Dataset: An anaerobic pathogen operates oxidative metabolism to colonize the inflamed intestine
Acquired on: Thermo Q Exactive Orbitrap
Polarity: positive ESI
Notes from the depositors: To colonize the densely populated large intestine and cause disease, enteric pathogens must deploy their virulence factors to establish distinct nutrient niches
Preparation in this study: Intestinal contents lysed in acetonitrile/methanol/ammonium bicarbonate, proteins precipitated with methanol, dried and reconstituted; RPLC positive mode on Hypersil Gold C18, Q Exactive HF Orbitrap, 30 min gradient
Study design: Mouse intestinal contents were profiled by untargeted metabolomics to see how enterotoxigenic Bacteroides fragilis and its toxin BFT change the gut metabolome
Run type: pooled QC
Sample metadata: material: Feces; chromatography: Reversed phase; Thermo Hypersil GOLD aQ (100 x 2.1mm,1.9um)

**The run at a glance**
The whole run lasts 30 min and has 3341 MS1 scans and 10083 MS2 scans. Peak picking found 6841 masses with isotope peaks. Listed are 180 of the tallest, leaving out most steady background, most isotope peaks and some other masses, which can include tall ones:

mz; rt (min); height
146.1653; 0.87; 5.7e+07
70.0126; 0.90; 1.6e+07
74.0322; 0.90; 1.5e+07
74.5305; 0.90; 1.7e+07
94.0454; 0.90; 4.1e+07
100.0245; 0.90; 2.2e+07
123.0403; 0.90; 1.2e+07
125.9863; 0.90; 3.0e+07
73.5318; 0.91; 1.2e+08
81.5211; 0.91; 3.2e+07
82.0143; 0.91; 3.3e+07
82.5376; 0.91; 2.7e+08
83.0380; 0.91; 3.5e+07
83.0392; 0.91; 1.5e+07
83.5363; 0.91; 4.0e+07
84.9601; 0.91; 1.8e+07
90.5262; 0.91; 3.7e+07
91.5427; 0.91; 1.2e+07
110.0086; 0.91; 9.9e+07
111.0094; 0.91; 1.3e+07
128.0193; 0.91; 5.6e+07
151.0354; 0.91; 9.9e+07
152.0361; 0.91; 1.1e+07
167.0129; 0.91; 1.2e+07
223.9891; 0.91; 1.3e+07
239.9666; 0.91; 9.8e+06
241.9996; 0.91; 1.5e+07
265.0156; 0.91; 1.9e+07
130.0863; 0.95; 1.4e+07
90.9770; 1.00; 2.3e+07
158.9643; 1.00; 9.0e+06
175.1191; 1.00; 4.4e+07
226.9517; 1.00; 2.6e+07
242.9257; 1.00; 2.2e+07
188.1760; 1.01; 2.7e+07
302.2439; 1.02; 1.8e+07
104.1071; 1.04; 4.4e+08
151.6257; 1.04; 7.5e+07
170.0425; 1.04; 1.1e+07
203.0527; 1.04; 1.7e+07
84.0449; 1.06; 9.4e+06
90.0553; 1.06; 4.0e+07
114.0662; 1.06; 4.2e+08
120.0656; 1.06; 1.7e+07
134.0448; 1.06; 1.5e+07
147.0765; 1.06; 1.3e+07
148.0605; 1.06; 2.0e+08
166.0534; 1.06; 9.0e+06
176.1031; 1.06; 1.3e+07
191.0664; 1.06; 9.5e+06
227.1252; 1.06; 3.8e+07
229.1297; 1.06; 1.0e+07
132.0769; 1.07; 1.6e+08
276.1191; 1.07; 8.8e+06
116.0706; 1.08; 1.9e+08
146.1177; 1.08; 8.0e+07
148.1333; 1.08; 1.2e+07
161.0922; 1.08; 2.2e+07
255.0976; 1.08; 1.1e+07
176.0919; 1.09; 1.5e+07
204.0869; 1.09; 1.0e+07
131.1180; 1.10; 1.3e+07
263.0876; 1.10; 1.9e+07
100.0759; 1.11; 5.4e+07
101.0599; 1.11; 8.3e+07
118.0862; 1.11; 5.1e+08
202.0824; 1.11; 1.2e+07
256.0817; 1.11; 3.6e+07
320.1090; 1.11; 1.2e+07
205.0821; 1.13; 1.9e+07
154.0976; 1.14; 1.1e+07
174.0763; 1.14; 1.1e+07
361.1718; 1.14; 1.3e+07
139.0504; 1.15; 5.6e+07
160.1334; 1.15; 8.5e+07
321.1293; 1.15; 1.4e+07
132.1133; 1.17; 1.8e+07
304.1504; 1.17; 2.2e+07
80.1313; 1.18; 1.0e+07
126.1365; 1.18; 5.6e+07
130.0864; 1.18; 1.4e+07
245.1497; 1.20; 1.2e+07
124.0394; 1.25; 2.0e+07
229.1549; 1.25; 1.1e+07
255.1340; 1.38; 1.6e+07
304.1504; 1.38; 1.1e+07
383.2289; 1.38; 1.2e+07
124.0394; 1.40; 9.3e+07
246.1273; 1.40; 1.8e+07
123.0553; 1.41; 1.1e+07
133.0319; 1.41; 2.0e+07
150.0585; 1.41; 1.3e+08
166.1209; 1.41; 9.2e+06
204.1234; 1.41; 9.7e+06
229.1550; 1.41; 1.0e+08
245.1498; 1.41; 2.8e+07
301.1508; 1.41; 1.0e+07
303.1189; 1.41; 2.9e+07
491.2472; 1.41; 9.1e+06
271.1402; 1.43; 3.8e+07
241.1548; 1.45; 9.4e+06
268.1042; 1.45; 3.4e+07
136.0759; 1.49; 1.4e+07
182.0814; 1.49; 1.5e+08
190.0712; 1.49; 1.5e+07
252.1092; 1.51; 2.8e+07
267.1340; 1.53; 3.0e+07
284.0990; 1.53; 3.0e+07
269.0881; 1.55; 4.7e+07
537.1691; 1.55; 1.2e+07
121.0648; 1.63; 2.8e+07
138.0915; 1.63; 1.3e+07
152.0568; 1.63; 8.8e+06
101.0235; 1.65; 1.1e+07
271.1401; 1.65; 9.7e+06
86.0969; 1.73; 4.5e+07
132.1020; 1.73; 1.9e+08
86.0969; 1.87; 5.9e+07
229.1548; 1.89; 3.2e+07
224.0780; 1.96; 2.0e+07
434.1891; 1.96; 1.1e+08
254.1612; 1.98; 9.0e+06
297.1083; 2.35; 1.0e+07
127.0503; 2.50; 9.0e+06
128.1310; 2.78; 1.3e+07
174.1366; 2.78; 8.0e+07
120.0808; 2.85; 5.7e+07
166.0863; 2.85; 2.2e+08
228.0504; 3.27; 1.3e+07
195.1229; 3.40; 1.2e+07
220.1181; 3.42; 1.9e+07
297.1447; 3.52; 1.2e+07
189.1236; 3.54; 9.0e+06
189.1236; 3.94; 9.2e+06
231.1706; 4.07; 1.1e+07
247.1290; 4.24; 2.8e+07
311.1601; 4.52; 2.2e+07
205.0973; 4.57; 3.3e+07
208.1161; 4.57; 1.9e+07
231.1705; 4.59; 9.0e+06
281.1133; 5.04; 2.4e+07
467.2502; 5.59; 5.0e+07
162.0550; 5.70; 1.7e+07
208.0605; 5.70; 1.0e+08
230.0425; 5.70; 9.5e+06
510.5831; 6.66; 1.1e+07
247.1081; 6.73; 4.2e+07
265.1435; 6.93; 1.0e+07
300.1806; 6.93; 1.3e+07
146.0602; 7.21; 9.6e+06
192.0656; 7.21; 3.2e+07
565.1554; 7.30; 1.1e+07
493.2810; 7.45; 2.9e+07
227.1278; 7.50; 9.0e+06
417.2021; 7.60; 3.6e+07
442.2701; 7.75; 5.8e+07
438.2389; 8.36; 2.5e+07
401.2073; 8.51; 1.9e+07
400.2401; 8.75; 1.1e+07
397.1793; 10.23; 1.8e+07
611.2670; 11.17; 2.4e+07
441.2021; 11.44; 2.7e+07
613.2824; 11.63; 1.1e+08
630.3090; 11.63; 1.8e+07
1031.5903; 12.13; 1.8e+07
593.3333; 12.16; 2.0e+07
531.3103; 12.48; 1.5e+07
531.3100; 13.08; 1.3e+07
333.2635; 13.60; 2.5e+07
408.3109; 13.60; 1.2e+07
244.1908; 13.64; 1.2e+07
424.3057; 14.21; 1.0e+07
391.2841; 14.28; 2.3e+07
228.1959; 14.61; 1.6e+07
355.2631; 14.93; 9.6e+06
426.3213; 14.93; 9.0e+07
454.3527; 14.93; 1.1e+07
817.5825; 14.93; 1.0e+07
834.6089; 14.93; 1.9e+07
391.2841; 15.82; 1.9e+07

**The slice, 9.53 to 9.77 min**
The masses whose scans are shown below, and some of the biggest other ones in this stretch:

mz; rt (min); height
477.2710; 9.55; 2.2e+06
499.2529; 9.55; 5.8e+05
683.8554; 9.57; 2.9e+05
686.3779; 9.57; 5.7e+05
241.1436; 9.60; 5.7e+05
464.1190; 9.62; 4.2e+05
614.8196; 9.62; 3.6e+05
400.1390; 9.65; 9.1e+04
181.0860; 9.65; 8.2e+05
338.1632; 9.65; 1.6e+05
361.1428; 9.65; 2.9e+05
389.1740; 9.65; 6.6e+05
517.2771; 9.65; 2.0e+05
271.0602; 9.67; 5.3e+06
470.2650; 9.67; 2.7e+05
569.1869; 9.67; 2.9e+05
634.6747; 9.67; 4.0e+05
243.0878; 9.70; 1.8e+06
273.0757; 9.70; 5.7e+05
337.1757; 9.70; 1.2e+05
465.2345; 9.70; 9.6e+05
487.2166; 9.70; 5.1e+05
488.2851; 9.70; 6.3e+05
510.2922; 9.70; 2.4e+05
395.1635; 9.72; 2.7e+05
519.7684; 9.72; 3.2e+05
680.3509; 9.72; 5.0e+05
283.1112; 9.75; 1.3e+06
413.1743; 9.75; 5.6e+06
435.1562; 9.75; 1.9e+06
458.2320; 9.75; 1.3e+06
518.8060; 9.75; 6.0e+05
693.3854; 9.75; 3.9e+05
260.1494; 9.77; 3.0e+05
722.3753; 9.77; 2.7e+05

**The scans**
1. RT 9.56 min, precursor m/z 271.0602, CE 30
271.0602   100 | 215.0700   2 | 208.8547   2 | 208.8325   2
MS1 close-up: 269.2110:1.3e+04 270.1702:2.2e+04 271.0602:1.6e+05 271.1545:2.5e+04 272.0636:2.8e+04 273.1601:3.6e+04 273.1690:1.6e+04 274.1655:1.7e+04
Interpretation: Ion formula probably C15H11O5+.

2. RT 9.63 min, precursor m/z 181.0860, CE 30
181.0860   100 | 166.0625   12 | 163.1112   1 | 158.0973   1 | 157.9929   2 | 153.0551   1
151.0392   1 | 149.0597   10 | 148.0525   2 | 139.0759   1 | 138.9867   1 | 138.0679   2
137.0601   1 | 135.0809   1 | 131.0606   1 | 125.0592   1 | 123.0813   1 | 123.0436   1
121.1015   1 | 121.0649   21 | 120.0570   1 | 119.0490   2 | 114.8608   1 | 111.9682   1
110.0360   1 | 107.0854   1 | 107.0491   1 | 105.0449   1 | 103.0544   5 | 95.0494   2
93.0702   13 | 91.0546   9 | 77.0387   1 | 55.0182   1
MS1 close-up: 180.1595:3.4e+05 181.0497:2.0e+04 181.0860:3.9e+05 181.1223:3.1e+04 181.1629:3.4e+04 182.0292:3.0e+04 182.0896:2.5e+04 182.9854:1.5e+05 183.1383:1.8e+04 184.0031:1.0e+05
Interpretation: The ion is C10H13O3+.
Annotated peaks: 181.0860 precursor | 166.0625 C9H10O3+• | 151.0392 C8H7O3+ (loss of C2H6) | 149.0597 C9H9O2+ (loss of CH4O) | 135.0809 C9H11O+ (loss of CH2O2) | 125.0592 C7H9O2+ (loss of C3H4O) | 121.0649 C8H9O+ (loss of C2H4O2) | 119.0490 C8H7O+ (loss of C2H6O2) | 103.0544 C8H7+ (loss of C2H6O3) | 95.0494 C6H7O+ (loss of C4H6O2) | 93.0702 C7H9+ (loss of C3H4O3) | 91.0546 C7H7+ (loss of C3H6O3) | 77.0387 C6H5+ | 55.0182 C3H3O+

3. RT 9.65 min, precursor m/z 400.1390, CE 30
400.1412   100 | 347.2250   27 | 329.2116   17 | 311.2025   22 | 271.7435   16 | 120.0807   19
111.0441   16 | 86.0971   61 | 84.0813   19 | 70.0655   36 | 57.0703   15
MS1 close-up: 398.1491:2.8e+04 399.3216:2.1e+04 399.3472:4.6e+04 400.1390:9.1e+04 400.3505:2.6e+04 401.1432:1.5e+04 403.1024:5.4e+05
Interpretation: Low-mass fragments fit 120.0807 C8H10N+, 111.0441 C6H7O2+, 84.0813 C5H10N+, 70.0655 C4H8N+, 57.0703 C4H9+.

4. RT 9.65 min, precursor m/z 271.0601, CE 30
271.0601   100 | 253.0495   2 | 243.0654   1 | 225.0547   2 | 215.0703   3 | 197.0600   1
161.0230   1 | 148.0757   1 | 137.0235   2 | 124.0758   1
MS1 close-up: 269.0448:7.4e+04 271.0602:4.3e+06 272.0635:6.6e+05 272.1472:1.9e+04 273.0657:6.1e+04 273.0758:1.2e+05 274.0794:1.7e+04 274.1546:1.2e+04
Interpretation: The ion is C15H11O5+. Likely class: Isoflavonoids.
Annotated peaks: 271.0601 precursor | 253.0495 C15H9O4+ (loss of H2O) | 243.0654 C14H11O4+ (loss of CO) | 225.0547 C14H9O3+ (loss of CH2O2) | 215.0703 C13H11O3+ (loss of C2O2) | 197.0600 C13H9O2+ (loss of C2H2O3) | 161.0230 C9H5O3+ | 137.0235 C7H5O3+

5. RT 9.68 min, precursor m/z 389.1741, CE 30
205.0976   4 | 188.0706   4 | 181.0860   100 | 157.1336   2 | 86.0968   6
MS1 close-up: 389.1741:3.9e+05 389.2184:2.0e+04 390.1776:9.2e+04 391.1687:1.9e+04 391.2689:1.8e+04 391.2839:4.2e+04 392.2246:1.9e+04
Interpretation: Ion formula probably C17H29N2O6S+.
Possible structures for C17H28N2O6S [M+H]+ (probability): COc1cc(CN2CC(O)C(CS(=O)(=O)N(C)C)C2)cc(OC)c1OC (in silico), p=0.09 | COc1cc(CN(C)S(=O)(=O)N2CC(C)OC(C)C2)cc(OC)c1OC (in silico), p=0.03 | other, p=0.88
Annotated peaks: 205.0976 C11H13N2O2+ | 188.0706 C11H10NO2+ | 181.0860 C10H13O3+ | 86.0968 C5H12N+

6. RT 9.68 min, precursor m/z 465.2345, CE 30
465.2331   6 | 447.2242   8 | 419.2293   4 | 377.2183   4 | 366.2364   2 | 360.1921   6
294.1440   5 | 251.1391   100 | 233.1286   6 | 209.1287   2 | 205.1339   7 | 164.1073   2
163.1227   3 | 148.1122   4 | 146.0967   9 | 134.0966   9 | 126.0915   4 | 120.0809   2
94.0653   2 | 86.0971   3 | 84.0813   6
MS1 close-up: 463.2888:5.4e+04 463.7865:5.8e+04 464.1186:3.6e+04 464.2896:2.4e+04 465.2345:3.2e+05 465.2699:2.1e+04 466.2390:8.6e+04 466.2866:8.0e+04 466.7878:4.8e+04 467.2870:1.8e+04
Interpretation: Tentative formulas, best first: C22H33N4O7+ 0.85. The first would be C22H32N4O7 as [M+H]+. Assuming C22H33N4O7+: peaks explained: 447.2242 C22H31N4O6+, 360.1921 C19H26N3O4+, 251.1391 C13H19N2O3+, 233.1286 C13H17N2O2+, 205.1339 C12H17N2O+, 148.1122 C10H14N+, 146.0967 C10H12N+, 134.0966 C9H12N+, 84.0813 C5H10N+.

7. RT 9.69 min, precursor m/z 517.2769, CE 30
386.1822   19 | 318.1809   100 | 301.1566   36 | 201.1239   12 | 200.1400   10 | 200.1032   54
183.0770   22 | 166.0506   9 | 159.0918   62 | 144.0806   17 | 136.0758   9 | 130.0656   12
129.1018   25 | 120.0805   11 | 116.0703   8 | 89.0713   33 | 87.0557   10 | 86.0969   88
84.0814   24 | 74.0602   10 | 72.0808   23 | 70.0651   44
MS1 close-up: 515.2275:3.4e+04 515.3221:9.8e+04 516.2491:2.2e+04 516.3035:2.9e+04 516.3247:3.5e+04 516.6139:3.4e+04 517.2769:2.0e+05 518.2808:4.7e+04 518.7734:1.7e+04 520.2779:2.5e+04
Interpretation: Ion C25H37N6O6+, likely [M+H]+ of C25H36N6O6; structure open. Likely class: Polypeptides.
Possible structures for C25H36N6O6 [M+H]+ (probability): CC(C)CC(NC(=O)C(Cc1c[nH]c2ccccc12)NC(=O)C(CCC(N)=O)NC(=O)C(C)N)C(=O)O (in silico), p=0.07 | CCC(C)C(NC(=O)C(Cc1c[nH]c2ccccc12)NC(=O)C(CCC(N)=O)NC(=O)C(C)N)C(=O)O (in silico), p=0.04 | other, p=0.89
Annotated peaks: 386.1822 C19H24N5O4+ | 318.1809 C17H24N3O3+ | 201.1239 C9H17N2O3+ | 200.1400 C9H18N3O2+ | 200.1032 C8H14N3O3+ | 183.0770 C8H11N2O3+ | 166.0506 C8H8NO3+ | 159.0918 C10H11N2+ | 144.0806 C10H10N+ | 136.0758 C8H10NO+ | 130.0656 C9H8N+ | 129.1018 C6H13N2O+ | 120.0805 C8H10N+ | 116.0703 C5H10NO2+ | 89.0713 C3H9N2O+ | 87.0557 C3H7N2O+ | 86.0969 C5H12N+ | 84.0814 C5H10N+ | 74.0602 C3H8NO+ | 72.0808 C4H10N+ | 70.0651 C4H8N+

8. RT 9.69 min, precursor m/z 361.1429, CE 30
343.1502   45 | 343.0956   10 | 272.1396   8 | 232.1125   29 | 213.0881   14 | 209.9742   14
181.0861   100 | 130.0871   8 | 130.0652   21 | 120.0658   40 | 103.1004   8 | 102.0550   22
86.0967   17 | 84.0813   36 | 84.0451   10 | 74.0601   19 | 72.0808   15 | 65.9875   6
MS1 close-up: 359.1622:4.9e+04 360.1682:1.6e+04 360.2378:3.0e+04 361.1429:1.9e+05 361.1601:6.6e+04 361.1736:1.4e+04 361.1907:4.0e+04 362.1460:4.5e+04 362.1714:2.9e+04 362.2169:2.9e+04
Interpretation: Ion formula probably C15H25N2O6S+. This ion alone may not settle the call.
Annotated peaks: 213.0881 C9H13N2O4+ | 181.0861 C10H13O3+ | 130.0871 C6H12NO2+ | 130.0652 C9H8N+ | 120.0658 C4H10NO3+ | 102.0550 C4H8NO2+ | 86.0967 C5H12N+ | 84.0813 C5H10N+ | 84.0451 C4H6NO+ | 74.0601 C3H8NO+ | 72.0808 C4H10N+

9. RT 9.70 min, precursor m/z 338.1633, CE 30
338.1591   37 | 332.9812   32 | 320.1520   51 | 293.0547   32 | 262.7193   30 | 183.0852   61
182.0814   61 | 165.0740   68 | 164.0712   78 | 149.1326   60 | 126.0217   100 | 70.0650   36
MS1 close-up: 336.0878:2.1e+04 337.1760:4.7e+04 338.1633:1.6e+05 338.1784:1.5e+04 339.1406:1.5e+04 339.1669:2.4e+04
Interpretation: Ion C14H28NO6S+, likely [M+H]+ of C14H27NO6S; structure open. A better scan would help confirm this.
Annotated peaks: 320.1520 C14H26NO5S+ (loss of H2O) | 182.0814 C9H12NO3+ | 165.0740 C10H13S+ | 164.0712 C9H10NO2+ | 149.1326 C11H17+ | 126.0217 C2H8NO3S+ | 70.0650 C4H8N+

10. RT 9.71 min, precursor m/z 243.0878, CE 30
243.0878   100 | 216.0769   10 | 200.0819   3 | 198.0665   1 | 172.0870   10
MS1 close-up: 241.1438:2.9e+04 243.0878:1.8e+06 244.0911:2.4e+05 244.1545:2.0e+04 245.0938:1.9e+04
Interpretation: lumichrome, Cc1cc2nc3[nH]c(=O)[nH]c(=O)c3nc2cc1C; C12H10N4O2, [M+H]+. No standard was run. Likely class: Pteridines and derivatives.
Possible structures for C12H10N4O2 [M+H]+ (probability): lumichrome, Cc1cc2nc3[nH]c(=O)[nH]c(=O)c3nc2cc1C, p=0.95 | other, p=0.05
Annotated peaks: 243.0878 precursor | 216.0769 C11H10N3O2+ (loss of HCN) | 200.0819 C11H10N3O+ (loss of HNCO) | 198.0665 C11H8N3O+ (loss of CH3NO) | 172.0870 C10H10N3+ (loss of C2HNO2)

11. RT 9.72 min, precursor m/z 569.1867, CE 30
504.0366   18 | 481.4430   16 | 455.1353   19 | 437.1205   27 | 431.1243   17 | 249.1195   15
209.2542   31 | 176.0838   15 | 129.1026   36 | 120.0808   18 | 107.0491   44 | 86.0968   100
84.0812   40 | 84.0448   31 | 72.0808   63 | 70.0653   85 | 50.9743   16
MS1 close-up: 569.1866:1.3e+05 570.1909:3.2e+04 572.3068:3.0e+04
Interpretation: Low-mass fragments fit 129.1026 C6H13N2O+, 120.0808 C8H10N+, 107.0491 C7H7O+, 86.0968 C5H12N+, 84.0812 C5H10N+, 84.0448 C4H6NO+, 72.0808 C4H10N+, 70.0653 C4H8N+.

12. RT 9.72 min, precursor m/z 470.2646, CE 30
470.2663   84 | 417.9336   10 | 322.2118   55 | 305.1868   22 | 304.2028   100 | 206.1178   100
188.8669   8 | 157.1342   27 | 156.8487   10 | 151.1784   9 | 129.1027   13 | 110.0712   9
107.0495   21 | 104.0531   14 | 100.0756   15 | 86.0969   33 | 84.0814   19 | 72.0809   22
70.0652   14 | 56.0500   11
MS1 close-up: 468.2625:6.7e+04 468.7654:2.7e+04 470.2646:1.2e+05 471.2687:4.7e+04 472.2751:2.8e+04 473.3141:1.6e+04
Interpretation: Ion formula probably C26H36N3O5+. This spectrum alone may not be enough to confirm it.
Annotated peaks: 470.2663 precursor | 322.2118 C17H28N3O3+ | 305.1868 C17H25N2O3+ | 304.2028 C17H26N3O2+ | 206.1178 C12H16NO2+ | 157.1342 C8H17N2O+ | 129.1027 C6H13N2O+ | 110.0712 C5H8N3+ | 107.0495 C7H7O+ | 100.0756 C5H10NO+ | 86.0969 C5H12N+ | 84.0814 C5H10N+ | 72.0809 C4H10N+ | 70.0652 C4H8N+ | 56.0500 C3H6N+

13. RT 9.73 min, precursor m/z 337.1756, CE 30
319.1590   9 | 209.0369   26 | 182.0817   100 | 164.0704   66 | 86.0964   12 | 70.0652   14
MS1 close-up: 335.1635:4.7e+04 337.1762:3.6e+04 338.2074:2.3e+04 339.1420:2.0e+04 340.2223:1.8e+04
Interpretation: Tentative formulas, best first: C17H25N2O5+ 0.57. The first would be C17H24N2O5 as [M+H]+. Assuming C17H25N2O5+: fragment formulas: 182.0817 C9H12NO3+, 164.0704 C9H10NO2+, 86.0964 C5H12N+, 70.0652 C4H8N+.

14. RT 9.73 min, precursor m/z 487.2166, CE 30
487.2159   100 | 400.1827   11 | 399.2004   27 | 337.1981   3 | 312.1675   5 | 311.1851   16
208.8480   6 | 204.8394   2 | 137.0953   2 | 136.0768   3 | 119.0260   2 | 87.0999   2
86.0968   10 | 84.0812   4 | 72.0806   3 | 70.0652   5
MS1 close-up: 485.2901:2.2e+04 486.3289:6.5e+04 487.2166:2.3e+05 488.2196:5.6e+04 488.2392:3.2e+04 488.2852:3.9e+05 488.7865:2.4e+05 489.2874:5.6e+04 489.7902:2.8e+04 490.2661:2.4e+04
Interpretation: Ion formula probably C22H32N4NaO7+.
Annotated peaks: 487.2159 precursor | 399.2004 C19H28N4NaO4+ (loss of C3H4O3) | 312.1675 C15H24N2O5+• | 311.1851 C16H24N4NaO+ | 136.0768 C8H10NO+ | 86.0968 C5H12N+ | 84.0812 C5H10N+ | 72.0806 C4H10N+ | 70.0652 C4H8N+

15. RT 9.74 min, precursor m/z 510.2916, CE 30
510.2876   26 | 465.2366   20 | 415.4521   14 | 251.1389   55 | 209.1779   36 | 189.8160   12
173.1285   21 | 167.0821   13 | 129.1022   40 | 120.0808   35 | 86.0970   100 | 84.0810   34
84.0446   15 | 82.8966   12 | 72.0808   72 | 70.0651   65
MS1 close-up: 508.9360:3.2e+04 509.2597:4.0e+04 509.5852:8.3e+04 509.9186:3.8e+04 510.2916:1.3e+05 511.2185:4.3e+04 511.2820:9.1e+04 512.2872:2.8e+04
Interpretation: Low-mass fragments fit 173.1285 C8H17N2O2+, 167.0821 C8H11N2O2+, 129.1022 C6H13N2O+, 120.0808 C8H10N+, 86.0970 C5H12N+, 84.0810 C5H10N+, 84.0446 C4H6NO+, 72.0808 C4H10N+, 70.0651 C4H8N+.

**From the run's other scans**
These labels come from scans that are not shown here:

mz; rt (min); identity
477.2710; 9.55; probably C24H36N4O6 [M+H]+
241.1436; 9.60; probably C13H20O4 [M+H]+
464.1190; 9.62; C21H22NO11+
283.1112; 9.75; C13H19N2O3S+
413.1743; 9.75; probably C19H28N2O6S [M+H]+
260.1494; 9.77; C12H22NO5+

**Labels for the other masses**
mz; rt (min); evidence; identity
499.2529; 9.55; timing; probably [M+Na]+ of the molecule that gives 477.2710 (C24H36N4O6)
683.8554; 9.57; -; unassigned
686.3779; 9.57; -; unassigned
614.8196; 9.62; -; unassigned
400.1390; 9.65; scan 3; unassigned
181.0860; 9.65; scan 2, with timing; C10H13O3+, probably an in-source fragment of the molecule that gives 389.1740 (tentatively C17H29N2O6S+)
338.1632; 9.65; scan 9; probably C14H27NO6S [M+H]+
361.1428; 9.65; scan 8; tentatively C15H25N2O6S+
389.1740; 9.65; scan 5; tentatively C17H29N2O6S+
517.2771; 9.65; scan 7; probably C25H36N6O6 [M+H]+
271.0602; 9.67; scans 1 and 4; tentatively C15H11O5+
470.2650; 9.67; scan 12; tentatively C26H36N3O5+
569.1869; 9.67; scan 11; unassigned
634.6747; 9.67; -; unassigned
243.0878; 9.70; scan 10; lumichrome, C12H10N4O2 [M+H]+
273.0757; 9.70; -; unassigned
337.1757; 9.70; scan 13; unassigned
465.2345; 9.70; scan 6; unassigned
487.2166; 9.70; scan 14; tentatively C22H32N4NaO7+
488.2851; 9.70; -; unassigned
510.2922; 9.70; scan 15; unassigned
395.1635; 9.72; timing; probably [M+H-H2O]+ of the molecule that gives 413.1743 (C19H28N2O6S)
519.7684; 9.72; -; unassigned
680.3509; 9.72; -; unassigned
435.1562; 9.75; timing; probably [M+Na]+ of the molecule that gives 413.1743 (C19H28N2O6S)
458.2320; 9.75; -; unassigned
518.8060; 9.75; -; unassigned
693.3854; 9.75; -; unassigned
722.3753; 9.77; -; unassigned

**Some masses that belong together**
- At 9.55 min, 2 masses probably come from one molecule, C24H36N4O6: 477.2710 [M+H]+ and 499.2529 [M+Na]+.
- At 9.75 min, 3 masses probably come from one molecule, C19H28N2O6S: 413.1743 [M+H]+, 435.1562 [M+Na]+ and 395.1635 [M+H-H2O]+.